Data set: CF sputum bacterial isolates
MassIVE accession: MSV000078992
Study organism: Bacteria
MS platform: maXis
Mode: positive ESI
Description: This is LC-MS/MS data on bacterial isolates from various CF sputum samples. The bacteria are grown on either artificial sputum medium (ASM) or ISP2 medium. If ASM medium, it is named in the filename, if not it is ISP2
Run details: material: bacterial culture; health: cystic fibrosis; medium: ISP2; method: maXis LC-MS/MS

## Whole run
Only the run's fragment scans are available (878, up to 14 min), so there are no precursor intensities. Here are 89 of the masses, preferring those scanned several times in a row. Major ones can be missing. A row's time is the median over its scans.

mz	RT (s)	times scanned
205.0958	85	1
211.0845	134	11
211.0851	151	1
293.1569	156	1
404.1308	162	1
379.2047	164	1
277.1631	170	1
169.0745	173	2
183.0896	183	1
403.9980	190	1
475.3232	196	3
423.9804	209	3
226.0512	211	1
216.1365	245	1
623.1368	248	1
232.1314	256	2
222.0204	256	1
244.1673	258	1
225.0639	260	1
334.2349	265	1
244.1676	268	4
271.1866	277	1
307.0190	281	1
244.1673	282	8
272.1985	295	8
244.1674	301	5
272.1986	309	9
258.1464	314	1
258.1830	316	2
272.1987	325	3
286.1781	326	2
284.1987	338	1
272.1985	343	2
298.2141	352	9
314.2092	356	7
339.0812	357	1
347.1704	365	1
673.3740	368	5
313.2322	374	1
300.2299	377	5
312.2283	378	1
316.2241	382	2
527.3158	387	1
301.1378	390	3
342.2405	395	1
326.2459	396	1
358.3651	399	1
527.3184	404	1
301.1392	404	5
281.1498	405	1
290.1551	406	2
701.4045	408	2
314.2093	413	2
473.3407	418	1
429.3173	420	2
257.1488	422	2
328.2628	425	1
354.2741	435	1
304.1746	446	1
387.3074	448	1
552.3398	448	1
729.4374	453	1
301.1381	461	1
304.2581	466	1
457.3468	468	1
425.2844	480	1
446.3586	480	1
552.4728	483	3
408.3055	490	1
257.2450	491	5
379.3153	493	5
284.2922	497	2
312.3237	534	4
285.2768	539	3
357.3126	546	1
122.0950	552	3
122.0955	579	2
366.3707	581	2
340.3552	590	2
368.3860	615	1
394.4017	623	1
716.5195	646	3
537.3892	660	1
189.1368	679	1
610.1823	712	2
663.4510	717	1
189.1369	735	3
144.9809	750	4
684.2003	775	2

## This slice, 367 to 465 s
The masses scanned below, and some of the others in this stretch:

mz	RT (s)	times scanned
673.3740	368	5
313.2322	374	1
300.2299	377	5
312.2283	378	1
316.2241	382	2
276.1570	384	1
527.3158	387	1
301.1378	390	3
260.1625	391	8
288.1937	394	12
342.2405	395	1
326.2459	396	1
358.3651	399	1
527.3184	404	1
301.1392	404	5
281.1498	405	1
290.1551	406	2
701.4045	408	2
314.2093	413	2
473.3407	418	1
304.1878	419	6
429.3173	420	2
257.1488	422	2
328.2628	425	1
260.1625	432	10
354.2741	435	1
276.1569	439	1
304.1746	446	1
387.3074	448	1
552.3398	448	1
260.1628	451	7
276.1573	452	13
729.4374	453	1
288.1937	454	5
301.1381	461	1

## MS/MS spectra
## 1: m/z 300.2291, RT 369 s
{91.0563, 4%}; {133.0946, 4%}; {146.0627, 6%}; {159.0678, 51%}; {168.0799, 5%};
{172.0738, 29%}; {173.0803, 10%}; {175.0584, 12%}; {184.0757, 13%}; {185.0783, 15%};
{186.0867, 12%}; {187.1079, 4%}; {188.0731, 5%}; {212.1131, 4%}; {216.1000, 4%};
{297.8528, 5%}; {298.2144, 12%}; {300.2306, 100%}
Composition C20H30NO+; not identified further. A better scan would help confirm this.

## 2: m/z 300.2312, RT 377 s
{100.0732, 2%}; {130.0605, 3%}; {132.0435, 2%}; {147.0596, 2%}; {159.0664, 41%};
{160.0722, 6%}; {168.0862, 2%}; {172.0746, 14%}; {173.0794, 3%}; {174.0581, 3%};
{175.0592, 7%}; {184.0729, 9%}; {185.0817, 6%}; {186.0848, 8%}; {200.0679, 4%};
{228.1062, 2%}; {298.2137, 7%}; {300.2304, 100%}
Composition C20H30NO+; not identified further.

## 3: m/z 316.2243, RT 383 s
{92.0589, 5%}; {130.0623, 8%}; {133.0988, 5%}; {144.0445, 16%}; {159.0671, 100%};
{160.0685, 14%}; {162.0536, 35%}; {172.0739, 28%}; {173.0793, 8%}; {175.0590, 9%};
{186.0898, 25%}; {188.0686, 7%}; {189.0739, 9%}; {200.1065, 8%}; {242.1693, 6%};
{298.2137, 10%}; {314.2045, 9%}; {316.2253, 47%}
C20H30NO2+; most likely C20H29NO2 as [M+H]+. No structure assigned. Likely class: Quinolines and derivatives.
Annotated peaks:
- 144.0445 = C9H6NO+ loss of C11H24O
- 159.0671 = C10H9NO+•
- 200.1065 = C13H14NO+ loss of C7H16O
- 316.2253 = C20H30NO2+ (precursor)
Possible structures for C20H29NO2 [M+H]+ (probability):
- CCCCCCCCCCCc1cc(O)c2ccccc2[n+]1[O-] (in silico): 13%
- none of these: 87%

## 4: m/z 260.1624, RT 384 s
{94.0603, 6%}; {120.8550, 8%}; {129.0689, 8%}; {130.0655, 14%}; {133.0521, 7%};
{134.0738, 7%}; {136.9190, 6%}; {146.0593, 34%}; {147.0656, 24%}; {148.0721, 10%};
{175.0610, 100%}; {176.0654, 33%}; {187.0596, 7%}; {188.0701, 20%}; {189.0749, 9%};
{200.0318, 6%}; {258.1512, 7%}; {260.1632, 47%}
C16H22NO2+; most likely C16H21NO2 as [M+H]+. No structure assigned. Some main peaks are unassigned, so the spectrum may be mixed.

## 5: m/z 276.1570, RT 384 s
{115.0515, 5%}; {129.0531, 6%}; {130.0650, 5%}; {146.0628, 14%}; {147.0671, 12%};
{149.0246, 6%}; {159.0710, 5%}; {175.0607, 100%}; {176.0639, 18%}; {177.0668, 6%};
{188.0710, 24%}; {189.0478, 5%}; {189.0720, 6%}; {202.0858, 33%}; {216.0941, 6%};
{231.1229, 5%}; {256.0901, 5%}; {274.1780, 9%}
Tentative composition C16H22NO3+. Some main peaks are unassigned, so the spectrum may be mixed.

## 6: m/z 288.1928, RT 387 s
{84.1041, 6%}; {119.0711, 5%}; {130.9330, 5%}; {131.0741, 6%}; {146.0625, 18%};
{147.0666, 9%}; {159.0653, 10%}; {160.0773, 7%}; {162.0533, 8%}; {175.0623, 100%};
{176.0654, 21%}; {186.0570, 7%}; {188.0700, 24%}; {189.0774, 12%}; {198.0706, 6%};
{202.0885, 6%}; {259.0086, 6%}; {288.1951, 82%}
Tentative composition C18H26NO2+.

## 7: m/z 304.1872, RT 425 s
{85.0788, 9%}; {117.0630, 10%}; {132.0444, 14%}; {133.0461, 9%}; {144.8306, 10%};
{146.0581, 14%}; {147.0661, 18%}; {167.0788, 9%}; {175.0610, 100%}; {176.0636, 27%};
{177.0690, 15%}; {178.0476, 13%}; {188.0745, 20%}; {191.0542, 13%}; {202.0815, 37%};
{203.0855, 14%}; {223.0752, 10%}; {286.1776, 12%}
Tentative composition C18H26NO3+. A better scan would help confirm this. Some main peaks are unassigned, so the spectrum may be mixed.

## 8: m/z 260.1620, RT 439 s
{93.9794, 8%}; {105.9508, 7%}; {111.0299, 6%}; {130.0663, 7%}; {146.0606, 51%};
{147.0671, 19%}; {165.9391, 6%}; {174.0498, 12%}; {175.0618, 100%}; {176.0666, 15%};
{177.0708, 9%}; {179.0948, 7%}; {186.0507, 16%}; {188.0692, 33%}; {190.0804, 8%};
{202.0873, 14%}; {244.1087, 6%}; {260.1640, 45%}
C16H22NO2+; most likely C16H21NO2 as [M+H]+. No structure assigned. A better scan would help confirm this.
Annotated peaks:
- 146.0606 = C9H8NO+ loss of C7H14O
- 147.0671 = C9H9NO+•
- 260.1640 = C16H22NO2+ (precursor)
Possible structures for C16H21NO2 [M+H]+ (probability):
- 2-heptyl-3-hydroxy-4(1H)-Quinolone, CCCCCCCc1nc2ccccc2c(O)c1O: 15%
- none of these: 85%

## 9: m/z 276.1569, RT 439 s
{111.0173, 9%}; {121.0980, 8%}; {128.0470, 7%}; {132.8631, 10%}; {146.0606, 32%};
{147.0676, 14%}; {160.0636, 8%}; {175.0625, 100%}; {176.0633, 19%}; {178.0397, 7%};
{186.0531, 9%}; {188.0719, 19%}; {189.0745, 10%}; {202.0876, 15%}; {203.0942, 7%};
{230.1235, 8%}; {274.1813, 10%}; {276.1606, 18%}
Tentative composition C16H22NO3+.
Annotated peaks:
- 146.0606 = C9H8NO+ loss of C7H14O2
- 147.0676 = C9H9NO+•
- 276.1606 = C16H22NO3+ (precursor)
Possible structures for C16H21NO3 [M+H]+ (probability):
- 3-hydroxy-2-(7-hydroxyheptyl)-1H-quinolin-4-one, OCCCCCCCc1nc2ccccc2c(O)c1O (in silico): 10%
- none of these: 90%

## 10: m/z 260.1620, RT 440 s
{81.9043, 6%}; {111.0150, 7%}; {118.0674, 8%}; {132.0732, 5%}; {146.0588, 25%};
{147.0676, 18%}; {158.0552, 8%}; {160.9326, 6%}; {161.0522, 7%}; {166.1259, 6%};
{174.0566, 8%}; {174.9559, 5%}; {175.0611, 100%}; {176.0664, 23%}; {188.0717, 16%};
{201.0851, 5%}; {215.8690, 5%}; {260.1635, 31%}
C16H22NO2+; most likely C16H21NO2 as [M+H]+. No structure assigned.

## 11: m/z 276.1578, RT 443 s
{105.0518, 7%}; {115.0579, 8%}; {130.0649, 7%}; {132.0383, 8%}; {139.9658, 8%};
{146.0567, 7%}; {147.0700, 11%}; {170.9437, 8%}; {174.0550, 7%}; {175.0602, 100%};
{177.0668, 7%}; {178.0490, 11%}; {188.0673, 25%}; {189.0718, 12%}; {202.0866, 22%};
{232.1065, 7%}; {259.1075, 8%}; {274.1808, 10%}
Tentative composition C16H22NO3+. Some main peaks are unassigned, so the spectrum may be mixed.

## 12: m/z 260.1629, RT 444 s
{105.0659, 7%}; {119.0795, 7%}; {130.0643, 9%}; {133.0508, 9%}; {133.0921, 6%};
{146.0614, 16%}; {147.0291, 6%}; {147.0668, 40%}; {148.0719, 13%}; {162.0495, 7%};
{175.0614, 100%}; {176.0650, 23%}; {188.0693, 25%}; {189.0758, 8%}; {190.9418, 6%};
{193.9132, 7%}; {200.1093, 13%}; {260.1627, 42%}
Tentative composition C16H22NO2+.

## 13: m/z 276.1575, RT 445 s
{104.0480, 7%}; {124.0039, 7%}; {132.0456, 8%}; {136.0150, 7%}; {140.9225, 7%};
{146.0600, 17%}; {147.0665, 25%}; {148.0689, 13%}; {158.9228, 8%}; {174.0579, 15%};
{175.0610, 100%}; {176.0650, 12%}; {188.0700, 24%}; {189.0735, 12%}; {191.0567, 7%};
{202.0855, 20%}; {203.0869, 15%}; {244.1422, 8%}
Tentative composition C16H22NO3+. Some main peaks are unassigned, so the spectrum may be mixed.

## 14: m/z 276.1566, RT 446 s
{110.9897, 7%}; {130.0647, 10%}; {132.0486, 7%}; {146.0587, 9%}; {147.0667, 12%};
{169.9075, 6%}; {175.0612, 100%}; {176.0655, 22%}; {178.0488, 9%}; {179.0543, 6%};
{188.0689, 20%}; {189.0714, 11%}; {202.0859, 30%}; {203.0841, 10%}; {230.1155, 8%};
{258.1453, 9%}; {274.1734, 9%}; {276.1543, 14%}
Tentative composition C16H22NO3+.

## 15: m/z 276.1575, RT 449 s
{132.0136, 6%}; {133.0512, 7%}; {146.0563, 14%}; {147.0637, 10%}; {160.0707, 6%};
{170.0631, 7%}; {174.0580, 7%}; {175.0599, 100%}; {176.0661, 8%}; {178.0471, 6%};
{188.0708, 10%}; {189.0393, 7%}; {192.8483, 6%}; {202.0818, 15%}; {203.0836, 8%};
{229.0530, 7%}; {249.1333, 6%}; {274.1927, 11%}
Tentative composition C16H22NO3+. Some main peaks are unassigned, so the spectrum may be mixed.

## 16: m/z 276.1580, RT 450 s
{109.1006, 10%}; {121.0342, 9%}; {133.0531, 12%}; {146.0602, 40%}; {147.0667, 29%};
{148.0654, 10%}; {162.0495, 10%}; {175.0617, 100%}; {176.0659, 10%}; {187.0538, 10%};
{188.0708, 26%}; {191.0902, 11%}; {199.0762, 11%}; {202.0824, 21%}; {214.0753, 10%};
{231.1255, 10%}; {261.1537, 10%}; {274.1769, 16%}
Tentative composition C16H22NO3+.

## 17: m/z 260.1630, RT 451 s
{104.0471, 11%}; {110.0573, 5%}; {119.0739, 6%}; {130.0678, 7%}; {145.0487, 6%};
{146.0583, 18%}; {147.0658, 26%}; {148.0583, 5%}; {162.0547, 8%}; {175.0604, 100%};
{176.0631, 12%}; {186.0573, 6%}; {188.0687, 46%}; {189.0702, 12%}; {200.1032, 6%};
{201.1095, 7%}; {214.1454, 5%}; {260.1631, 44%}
Tentative composition C16H22NO2+. Some main peaks are unassigned, so the spectrum may be mixed.

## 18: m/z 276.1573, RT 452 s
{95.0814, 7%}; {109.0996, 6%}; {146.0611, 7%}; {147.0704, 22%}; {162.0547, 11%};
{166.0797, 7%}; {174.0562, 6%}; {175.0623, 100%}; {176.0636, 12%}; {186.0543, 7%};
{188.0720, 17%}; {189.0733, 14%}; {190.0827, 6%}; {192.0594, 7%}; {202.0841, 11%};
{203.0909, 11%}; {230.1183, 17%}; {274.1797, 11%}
Tentative composition C16H22NO3+.
Annotated peaks:
- 162.0547 = C9H8NO2+ loss of C7H14O
- 230.1183 = C14H16NO2+ loss of C2H6O

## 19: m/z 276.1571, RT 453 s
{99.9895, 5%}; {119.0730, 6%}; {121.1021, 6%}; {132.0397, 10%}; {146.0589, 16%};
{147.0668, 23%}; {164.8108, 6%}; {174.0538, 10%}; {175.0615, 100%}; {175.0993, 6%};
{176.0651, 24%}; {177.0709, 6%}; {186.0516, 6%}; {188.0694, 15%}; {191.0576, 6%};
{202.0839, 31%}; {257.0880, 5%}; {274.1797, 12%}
Tentative composition C16H22NO3+.

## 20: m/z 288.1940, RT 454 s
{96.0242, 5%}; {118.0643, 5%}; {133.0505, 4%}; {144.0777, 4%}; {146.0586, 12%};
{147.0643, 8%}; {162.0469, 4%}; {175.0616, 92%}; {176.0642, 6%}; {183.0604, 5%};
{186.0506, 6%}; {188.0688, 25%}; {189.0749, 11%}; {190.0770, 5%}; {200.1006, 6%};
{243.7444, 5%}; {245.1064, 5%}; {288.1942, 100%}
Tentative composition C18H26NO2+. A better scan would help confirm this.

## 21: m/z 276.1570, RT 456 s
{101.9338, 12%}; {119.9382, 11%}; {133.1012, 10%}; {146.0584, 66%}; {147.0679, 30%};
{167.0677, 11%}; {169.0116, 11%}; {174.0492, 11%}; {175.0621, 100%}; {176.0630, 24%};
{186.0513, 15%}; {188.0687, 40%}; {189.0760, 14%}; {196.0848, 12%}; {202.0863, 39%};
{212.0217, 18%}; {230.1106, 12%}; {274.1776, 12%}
Tentative composition C16H22NO3+.

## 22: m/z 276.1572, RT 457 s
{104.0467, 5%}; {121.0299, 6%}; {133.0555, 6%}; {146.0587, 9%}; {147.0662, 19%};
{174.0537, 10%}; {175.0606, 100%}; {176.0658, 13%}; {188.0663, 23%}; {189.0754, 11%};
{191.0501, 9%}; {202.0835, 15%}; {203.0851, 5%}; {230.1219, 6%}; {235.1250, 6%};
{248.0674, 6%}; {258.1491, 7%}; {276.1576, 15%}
Tentative composition C16H22NO3+. Some main peaks are unassigned, so the spectrum may be mixed.

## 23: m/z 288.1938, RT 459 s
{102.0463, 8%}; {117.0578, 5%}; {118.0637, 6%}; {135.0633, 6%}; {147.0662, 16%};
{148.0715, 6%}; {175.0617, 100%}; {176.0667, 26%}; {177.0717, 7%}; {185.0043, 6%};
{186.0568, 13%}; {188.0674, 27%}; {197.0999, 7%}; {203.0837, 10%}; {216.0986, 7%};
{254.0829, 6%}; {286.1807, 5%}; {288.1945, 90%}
Tentative composition C18H26NO2+.

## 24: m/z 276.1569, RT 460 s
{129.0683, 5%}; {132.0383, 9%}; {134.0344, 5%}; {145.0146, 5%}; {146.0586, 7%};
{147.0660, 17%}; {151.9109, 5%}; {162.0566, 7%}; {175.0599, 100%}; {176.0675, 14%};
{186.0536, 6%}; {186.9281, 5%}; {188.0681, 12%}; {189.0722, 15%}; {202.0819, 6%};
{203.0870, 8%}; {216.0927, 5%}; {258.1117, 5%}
Tentative composition C16H22NO3+. Some main peaks are unassigned, so the spectrum may be mixed.

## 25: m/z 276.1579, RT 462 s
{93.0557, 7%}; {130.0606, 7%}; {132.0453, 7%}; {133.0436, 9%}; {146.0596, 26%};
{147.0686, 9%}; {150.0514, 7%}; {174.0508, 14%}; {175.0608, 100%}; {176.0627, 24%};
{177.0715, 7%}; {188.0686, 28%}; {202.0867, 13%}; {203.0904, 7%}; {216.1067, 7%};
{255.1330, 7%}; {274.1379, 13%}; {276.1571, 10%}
Tentative composition C16H22NO3+. Some main peaks are unassigned, so the spectrum may be mixed.

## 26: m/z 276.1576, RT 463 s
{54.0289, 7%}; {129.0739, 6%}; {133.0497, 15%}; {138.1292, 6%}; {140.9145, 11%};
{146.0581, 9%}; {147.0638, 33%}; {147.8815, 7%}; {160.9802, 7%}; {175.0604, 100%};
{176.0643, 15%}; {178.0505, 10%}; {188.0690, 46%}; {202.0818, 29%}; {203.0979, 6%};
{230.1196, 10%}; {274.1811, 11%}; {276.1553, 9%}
Tentative composition C16H22NO3+. Some main peaks are unassigned, so the spectrum may be mixed.

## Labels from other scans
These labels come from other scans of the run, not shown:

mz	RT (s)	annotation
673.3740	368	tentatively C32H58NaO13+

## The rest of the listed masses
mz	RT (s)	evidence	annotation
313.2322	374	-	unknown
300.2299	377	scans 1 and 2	probably C20H30NO+
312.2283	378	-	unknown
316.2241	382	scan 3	probably C20H29NO2 [M+H]+
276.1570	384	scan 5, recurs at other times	tentatively C16H22NO3+ (the spectrum may be mixed) (perhaps background, or a peak's tail)
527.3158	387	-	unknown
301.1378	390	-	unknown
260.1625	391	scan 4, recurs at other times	probably C16H21NO2 [M+H]+ (the spectrum may be mixed) (perhaps background, or a peak's tail)
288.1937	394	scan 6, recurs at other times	tentatively C18H26NO2+ (perhaps background, or a peak's tail)
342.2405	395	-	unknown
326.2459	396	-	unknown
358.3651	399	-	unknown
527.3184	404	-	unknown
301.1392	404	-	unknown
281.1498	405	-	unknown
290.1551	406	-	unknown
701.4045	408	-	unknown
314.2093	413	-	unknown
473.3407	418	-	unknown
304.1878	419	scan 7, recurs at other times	tentatively C18H26NO3+ (the spectrum may be mixed) (perhaps background, or a peak's tail)
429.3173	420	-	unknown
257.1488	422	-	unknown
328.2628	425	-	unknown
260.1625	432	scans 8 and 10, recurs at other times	probably C16H21NO2 [M+H]+ (perhaps background, or a peak's tail)
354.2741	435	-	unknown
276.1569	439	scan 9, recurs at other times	tentatively C16H22NO3+ (perhaps background, or a peak's tail)
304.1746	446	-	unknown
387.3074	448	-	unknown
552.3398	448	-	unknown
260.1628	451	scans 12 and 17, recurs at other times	tentatively C16H22NO2+ (perhaps background, or a peak's tail)
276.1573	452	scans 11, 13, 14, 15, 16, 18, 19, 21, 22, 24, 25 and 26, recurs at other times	tentatively C16H22NO3+ (the spectrum may be mixed) (perhaps background, or a peak's tail)
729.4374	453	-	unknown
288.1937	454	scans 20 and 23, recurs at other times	tentatively C18H26NO2+ (perhaps background, or a peak's tail)
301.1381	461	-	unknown